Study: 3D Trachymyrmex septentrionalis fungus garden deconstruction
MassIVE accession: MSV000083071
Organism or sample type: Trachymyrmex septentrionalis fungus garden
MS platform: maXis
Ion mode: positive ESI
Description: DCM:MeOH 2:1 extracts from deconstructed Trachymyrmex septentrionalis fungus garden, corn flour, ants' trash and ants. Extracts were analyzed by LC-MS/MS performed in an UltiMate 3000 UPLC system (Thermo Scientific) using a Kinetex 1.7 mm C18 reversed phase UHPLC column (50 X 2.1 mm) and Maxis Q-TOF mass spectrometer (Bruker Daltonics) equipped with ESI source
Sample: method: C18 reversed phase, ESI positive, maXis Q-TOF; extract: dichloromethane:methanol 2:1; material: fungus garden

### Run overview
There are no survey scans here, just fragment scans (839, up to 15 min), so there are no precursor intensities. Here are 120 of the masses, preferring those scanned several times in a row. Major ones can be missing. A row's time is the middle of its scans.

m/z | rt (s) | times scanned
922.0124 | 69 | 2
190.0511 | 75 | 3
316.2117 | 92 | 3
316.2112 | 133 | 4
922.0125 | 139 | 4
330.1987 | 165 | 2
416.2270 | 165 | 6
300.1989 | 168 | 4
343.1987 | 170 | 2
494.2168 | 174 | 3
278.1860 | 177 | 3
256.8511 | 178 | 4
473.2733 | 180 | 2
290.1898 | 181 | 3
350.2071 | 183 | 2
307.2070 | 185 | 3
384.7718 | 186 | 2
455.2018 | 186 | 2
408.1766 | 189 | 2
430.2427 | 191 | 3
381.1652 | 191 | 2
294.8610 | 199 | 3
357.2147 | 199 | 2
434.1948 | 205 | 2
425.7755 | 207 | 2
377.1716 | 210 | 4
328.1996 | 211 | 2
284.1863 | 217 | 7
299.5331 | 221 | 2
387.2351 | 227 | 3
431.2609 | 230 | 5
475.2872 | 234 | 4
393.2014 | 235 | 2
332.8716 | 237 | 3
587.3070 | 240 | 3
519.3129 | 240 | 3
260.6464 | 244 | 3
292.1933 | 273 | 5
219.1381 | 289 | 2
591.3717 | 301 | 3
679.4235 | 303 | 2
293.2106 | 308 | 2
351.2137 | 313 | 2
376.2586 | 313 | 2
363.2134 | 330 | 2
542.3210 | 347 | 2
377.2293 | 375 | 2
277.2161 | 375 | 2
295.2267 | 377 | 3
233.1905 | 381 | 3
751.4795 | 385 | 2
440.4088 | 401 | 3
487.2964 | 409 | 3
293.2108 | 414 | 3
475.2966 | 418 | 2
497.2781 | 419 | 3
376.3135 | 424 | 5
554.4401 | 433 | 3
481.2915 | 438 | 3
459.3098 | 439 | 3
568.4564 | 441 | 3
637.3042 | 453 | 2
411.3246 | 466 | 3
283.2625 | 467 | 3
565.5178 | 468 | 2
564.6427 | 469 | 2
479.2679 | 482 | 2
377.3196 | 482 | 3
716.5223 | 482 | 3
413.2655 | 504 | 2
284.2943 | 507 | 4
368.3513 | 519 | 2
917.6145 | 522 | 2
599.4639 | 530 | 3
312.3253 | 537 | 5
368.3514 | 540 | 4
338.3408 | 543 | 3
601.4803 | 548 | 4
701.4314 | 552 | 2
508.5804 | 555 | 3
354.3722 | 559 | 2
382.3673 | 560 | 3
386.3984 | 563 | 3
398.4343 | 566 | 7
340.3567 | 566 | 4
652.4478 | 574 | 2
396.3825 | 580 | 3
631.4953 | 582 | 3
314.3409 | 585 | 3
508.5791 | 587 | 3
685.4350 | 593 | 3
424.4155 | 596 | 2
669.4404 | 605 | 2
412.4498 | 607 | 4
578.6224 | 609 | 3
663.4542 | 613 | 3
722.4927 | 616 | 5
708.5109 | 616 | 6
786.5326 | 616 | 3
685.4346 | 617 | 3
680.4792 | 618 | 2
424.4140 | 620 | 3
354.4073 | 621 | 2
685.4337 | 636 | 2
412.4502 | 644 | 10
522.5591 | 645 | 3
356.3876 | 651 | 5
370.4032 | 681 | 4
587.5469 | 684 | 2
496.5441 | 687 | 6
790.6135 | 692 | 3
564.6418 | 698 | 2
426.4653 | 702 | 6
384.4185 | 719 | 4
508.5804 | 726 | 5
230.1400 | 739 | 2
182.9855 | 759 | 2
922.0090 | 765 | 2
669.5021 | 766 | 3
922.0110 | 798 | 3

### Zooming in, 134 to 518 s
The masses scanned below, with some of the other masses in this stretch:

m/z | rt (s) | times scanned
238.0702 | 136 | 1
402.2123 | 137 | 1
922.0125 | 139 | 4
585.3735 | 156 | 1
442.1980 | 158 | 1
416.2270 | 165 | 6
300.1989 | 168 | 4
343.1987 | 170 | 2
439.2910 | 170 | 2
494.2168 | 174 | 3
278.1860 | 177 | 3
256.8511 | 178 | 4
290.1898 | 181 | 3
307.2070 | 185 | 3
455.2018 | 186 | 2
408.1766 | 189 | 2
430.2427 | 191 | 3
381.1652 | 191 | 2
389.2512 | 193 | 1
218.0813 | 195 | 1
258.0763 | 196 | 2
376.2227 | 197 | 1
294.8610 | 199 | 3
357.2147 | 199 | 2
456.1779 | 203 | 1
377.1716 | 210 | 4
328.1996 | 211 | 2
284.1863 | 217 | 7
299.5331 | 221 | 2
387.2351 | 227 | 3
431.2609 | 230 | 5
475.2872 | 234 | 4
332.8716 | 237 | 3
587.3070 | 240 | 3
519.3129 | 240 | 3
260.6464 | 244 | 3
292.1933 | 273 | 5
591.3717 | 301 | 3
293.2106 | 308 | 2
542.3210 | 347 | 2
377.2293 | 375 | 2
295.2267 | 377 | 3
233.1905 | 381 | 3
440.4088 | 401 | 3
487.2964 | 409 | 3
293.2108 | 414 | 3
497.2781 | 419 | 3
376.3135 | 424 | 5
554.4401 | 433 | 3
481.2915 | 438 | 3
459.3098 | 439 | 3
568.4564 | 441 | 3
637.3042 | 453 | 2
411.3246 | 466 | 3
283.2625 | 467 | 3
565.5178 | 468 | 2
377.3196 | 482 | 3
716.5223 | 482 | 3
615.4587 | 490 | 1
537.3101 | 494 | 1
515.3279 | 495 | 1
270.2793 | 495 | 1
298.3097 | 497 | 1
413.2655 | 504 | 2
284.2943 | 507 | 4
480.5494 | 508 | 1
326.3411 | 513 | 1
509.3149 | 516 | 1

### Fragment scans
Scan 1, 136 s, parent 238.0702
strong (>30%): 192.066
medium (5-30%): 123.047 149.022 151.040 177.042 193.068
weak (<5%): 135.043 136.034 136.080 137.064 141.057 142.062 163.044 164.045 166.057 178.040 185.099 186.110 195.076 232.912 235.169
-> Ion C11H12NO5+, likely [M+H]+ of C11H11NO5; structure open. A better scan would help confirm this. (p = 0.90).
Fragment ions:
151.040 = C8H7O3+
192.066 = C10H10NO3+

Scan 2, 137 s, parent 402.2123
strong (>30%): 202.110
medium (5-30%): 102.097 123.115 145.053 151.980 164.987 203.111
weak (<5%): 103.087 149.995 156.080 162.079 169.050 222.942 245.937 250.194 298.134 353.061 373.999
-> Ion C20H28N5O4+, likely [M+H]+ of C20H27N5O4; structure open. A better scan would help confirm this. (p = 0.74).
Fragment ions:
103.087 = C4H11N2O+
145.053 = C9H7NO+•
169.050 = C8H9O4+
202.110 = C10H12N5+

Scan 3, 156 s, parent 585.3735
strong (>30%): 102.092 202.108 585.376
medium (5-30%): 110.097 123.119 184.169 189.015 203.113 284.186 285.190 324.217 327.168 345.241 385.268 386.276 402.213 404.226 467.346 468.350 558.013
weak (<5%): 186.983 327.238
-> Tentative composition C30H53N2O9+. (p = 0.74).
Fragment ions:
102.092 = C5H12NO+
110.097 = C7H12N+
184.169 = C11H22NO+
189.015 = C5H5N2O6+
202.108 = C9H16NO4+
284.186 = C15H26NO4+
324.217 = C18H30NO4+
327.168 = C13H27O9+
345.241 = C17H33N2O5+
402.213 = C19H32NO8+
585.376 = C30H53N2O9+ precursor

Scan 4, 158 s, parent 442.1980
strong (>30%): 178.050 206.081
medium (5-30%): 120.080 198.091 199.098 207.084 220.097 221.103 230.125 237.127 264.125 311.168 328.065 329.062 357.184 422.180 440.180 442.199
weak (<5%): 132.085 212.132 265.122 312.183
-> Tentative composition C23H28N3O6+. (p = 0.79).
Fragment ions:
178.050 = C9H8NO3+
198.091 = C13H12NO+
199.098 = C10H15O4+
206.081 = C11H12NO3+
220.097 = C12H14NO3+
221.103 = C9H17O6+
237.127 = C17H17O+
264.125 = C14H18NO4+
265.122 = C18H17O2+
357.184 = C20H25N2O4+
442.199 = C23H28N3O6+ precursor

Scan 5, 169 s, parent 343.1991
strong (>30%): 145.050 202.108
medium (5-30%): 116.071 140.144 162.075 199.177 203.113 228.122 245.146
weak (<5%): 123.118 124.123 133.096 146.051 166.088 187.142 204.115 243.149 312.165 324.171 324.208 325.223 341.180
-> Small ions: 140.144 C9H18N+, 116.071 C5H10NO2+.

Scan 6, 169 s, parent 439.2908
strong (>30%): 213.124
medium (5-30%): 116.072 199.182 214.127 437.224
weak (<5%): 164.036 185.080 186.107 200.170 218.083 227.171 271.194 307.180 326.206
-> Tentatively CCC(C)C(N)C(=O)NC(CC(C)C)C(=O)N1CCCC1C(=O)N1CCCC1C(=O)O or a related isomer (C22H38N4O5, [M+H]+). (p = 0.50). Likely class: Polypeptides.
Fragment ions:
199.182 = C11H23N2O+
213.124 = C10H17N2O3+
218.083 = C12H12NO3+
Chance of each structure for C22H38N4O5 [M+H]+:
15% CCC(C)C(N)C(=O)NC(CC(C)C)C(=O)N1CCCC1C(=O)N1CCCC1C(=O)O
6% CCC(C)C(NC(=O)C(N)CC(C)C)C(=O)N1CCCC1C(=O)N1CCCC1C(=O)O (in silico)
5% CC(C)CC(N)C(=O)NC(CC(C)C)C(=O)N1CCCC1C(=O)N1CCCC1C(=O)O (in silico)
4% CCC(C)C(N)C(=O)NC(C(=O)N1CCCC1C(=O)N1CCCC1C(=O)O)C(C)CC (in silico)
70% other

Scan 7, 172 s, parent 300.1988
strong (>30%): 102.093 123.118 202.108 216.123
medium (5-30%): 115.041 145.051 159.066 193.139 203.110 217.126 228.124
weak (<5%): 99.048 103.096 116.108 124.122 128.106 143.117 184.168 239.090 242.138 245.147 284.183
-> Probably not a sample metabolite as such: magnesium adduct ion, MgC12H31NO4Na+. (p = 0.56)

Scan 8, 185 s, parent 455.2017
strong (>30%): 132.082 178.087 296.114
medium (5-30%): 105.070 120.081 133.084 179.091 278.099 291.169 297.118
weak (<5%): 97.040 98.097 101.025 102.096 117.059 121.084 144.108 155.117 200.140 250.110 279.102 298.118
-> Small ions: 132.082 C9H10N+, 120.081 C8H10N+, 105.070 C8H9+. Tentative formulas, best first: C21H31N2O9+ 0.24.

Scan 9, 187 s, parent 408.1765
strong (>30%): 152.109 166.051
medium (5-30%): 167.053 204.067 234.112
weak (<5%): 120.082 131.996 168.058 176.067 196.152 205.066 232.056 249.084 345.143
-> Tentative composition C19H26N3O7+. (p = 0.60).
Fragment ions:
166.051 = C8H8NO3+
204.067 = C11H10NO3+
232.056 = C7H10N3O6+
234.112 = C13H16NO3+
345.143 = C18H21N2O5+

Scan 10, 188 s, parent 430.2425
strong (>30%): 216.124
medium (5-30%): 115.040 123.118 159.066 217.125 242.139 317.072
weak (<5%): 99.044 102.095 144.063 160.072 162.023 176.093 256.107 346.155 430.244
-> Tentatively COC(=O)CCC(=O)OCCN1C(C)(C)CC(OC(=O)CCC(=O)OC)CC1(C)C (C21H35NO8, [M+H]+). A better scan would help confirm this. (p = 0.56).
Fragment ions:
115.040 = C5H7O3+
159.066 = C7H11O4+
176.093 = C7H14NO4+
216.124 = C10H18NO4+
242.139 = C12H20NO4+
430.244 = C21H36NO8+ precursor
Chance of each structure for C21H35NO8 [M+H]+:
56% COC(=O)CCC(=O)OCCN1C(C)(C)CC(OC(=O)CCC(=O)OC)CC1(C)C
44% other

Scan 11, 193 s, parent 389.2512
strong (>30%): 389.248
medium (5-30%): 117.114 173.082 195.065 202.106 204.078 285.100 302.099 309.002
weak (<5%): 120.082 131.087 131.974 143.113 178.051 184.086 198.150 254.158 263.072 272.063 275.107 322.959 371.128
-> Small ions: 131.087 C10H11+, 120.082 C8H10N+, 117.114 C4H13N4+.

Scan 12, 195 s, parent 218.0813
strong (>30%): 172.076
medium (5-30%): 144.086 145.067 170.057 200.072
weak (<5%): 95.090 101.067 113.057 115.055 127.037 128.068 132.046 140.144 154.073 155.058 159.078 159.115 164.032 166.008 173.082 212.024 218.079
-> Tentative composition C12H12NO3+. This spectrum alone may not be enough to confirm it. (p = 0.62).
Fragment ions:
172.076 = C11H10NO+
200.072 = C12H10NO2+

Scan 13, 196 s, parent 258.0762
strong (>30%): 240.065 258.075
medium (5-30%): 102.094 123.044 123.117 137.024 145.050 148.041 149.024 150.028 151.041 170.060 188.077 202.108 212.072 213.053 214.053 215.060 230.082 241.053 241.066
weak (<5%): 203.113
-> Precursor loses CO to 230.082, CH2O2 to 212.072.

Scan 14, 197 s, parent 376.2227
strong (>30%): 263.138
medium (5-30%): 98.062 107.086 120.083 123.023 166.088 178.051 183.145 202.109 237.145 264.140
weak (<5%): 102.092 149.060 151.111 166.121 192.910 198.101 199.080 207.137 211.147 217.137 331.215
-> Tentative composition C20H30N3O4+. (p = 0.60).
Fragment ions:
107.086 = C8H11+
149.060 = C9H9O2+
178.051 = C9H8NO3+
202.109 = C9H16NO4+
263.138 = C14H19N2O3+
Chance of each structure for C20H29N3O4 [M+H]+:
38% Ile-Pro-Phe, CCC(C)C(N)C(=O)N1CCCC1C(=O)NC(Cc1ccccc1)C(=O)O
5% Leu-Pro-Phe, CC(C)CC(N)C(=O)N1CCCC1C(=O)NC(Cc1ccccc1)C(=O)O
57% other

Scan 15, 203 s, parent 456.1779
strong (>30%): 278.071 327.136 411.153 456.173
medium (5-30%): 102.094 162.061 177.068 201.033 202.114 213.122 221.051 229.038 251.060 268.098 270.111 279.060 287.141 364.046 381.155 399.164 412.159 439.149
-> Precursor loses C5H7NO3 to 327.136.

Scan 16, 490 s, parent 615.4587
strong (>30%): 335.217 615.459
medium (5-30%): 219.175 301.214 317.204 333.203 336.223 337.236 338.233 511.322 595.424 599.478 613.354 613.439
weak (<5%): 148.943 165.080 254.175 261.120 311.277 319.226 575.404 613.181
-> Tentative composition C36H64NaO6+.

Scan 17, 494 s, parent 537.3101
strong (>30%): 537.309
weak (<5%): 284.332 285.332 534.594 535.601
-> Tentative composition C31H47NaO4P+. This ion alone may not settle the call.

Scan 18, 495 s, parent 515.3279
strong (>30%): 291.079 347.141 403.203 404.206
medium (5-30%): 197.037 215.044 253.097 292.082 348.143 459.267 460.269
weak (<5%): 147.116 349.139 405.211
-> Ion C31H48O4P+, likely [M+H]+ of C31H47O4P; structure open. (p = 0.89).
Fragment ions:
197.037 = C9H10O3P+
291.079 = C15H16O4P+
347.141 = C19H24O4P+
403.203 = C23H32O4P+
459.267 = C27H40O4P+
Chance of each structure for C31H47O4P [M+H]+:
6% CC(=O)CP(=O)(Oc1ccc(C(C)(C)C)cc1C(C)(C)C)Oc1ccc(C(C)(C)C)cc1C(C)(C)C (in silico)
6% CC(C)(C)c1cc2c(c(C(C)(C)C)c1)OP(=O)(O)Oc1c(cc(C(C)(C)C)cc1C(C)(C)C)CCC2
88% other

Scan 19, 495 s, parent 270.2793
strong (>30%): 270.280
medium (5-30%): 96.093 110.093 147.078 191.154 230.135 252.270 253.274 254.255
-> Tentative composition C17H36NO+.

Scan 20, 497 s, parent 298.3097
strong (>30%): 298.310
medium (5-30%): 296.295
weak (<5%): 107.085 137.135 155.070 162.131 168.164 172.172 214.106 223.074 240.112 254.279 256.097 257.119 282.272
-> Tentative composition C19H40NO+.

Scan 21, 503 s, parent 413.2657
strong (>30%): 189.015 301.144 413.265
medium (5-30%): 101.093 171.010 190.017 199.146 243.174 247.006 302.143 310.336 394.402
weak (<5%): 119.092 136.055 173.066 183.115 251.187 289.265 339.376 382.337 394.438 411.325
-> Tentatively Dioctyl Phthalate, CCCCCCCCOC(=O)c1ccccc1C(=O)OCCCCCCCC or a related isomer (C24H38O4, [M+Na]+).

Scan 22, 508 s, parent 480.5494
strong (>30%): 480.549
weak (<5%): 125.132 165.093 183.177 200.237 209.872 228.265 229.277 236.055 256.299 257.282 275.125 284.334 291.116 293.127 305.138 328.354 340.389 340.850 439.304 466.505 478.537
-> Tentative composition C33H70N+.

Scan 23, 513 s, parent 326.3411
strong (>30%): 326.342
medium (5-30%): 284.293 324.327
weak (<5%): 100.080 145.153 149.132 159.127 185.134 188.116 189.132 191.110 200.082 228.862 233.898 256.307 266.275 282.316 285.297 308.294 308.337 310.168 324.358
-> Tentative composition C21H44NO+.

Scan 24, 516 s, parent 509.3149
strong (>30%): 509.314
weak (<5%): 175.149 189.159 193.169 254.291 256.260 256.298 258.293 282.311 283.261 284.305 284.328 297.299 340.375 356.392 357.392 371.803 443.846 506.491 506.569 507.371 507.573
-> The ion is C30H47NaO3P+. This ion alone may not settle the call.

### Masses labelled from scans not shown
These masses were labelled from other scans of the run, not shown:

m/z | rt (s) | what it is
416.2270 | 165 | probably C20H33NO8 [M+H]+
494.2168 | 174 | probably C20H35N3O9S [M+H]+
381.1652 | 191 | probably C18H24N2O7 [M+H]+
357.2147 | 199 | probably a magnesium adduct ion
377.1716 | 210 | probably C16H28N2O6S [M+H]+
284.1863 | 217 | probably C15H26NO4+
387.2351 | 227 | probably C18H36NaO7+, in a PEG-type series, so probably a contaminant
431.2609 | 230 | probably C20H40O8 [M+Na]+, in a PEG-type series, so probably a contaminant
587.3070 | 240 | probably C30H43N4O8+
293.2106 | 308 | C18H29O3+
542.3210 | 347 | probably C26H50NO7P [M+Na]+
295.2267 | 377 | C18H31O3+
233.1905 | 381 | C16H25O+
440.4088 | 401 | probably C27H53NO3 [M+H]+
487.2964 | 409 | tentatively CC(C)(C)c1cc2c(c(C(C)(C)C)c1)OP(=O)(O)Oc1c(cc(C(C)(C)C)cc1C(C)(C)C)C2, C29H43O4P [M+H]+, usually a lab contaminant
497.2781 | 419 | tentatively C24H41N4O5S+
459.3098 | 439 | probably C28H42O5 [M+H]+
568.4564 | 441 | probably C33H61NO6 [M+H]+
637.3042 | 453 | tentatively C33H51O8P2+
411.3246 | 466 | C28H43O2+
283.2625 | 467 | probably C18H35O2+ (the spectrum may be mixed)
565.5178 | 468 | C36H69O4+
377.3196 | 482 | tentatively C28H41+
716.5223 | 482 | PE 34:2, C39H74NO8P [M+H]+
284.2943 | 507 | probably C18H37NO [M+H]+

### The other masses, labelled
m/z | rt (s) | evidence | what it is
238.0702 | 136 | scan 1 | probably C11H11NO5 [M+H]+
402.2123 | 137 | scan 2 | probably C20H27N5O4 [M+H]+
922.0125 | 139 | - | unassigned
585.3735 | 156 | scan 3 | tentatively C30H53N2O9+
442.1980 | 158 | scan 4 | tentatively C23H28N3O6+
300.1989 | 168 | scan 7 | probably a magnesium adduct ion
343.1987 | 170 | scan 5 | unassigned
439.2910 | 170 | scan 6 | tentatively CCC(C)C(N)C(=O)NC(CC(C)C)C(=O)N1CCCC1C(=O)N1CCCC1C(=O)O or an isomer, C22H38N4O5 [M+H]+
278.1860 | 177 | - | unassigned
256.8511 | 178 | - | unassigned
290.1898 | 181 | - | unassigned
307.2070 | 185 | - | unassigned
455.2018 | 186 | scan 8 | unassigned
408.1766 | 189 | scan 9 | tentatively C19H26N3O7+
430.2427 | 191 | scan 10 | tentatively COC(=O)CCC(=O)OCCN1C(C)(C)CC(OC(=O)CCC(=O)OC)CC1(C)C, C21H35NO8 [M+H]+, usually a lab contaminant
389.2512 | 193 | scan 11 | unassigned
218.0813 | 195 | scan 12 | tentatively C12H12NO3+
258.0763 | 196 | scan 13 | unassigned
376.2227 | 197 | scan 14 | tentatively C20H30N3O4+
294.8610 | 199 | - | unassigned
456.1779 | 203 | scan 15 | unassigned
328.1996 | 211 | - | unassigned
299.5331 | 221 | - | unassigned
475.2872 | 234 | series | likely an ethoxylated polymer, in a series with steps of C2H4O
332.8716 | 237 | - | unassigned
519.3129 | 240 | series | likely an ethoxylated polymer, in a series with steps of C2H4O
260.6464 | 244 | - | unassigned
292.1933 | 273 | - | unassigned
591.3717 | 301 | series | likely an ethoxylated polymer, in a series with steps of C2H4O
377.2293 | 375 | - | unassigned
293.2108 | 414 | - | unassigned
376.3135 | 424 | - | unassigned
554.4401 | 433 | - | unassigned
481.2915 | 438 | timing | probably [M+Na]+ of the molecule that gives 459.3098 (C28H42O5)
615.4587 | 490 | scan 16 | tentatively C36H64NaO6+
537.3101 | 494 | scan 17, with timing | probably [M+Na]+ of the molecule that gives 515.3279 (C31H47O4P)
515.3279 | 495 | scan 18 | probably C31H47O4P [M+H]+
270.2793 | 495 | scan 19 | tentatively C17H36NO+
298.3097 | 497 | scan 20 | tentatively C19H40NO+
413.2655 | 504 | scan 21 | tentatively Dioctyl Phthalate or an isomer, C24H38O4 [M+Na]+, usually a lab contaminant
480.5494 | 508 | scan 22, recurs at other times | tentatively C33H70N+ (perhaps background, or a peak's tail)
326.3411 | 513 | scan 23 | tentatively C21H44NO+
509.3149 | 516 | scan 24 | probably C30H47NaO3P+

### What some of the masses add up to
- At 439 s, 2 masses probably come from one molecule, C28H42O5: 459.3098 [M+H]+ and 481.2915 [M+Na]+.
- At 495 s, 2 masses probably come from one molecule, C31H47O4P: 515.3279 [M+H]+ and 537.3101 [M+Na]+.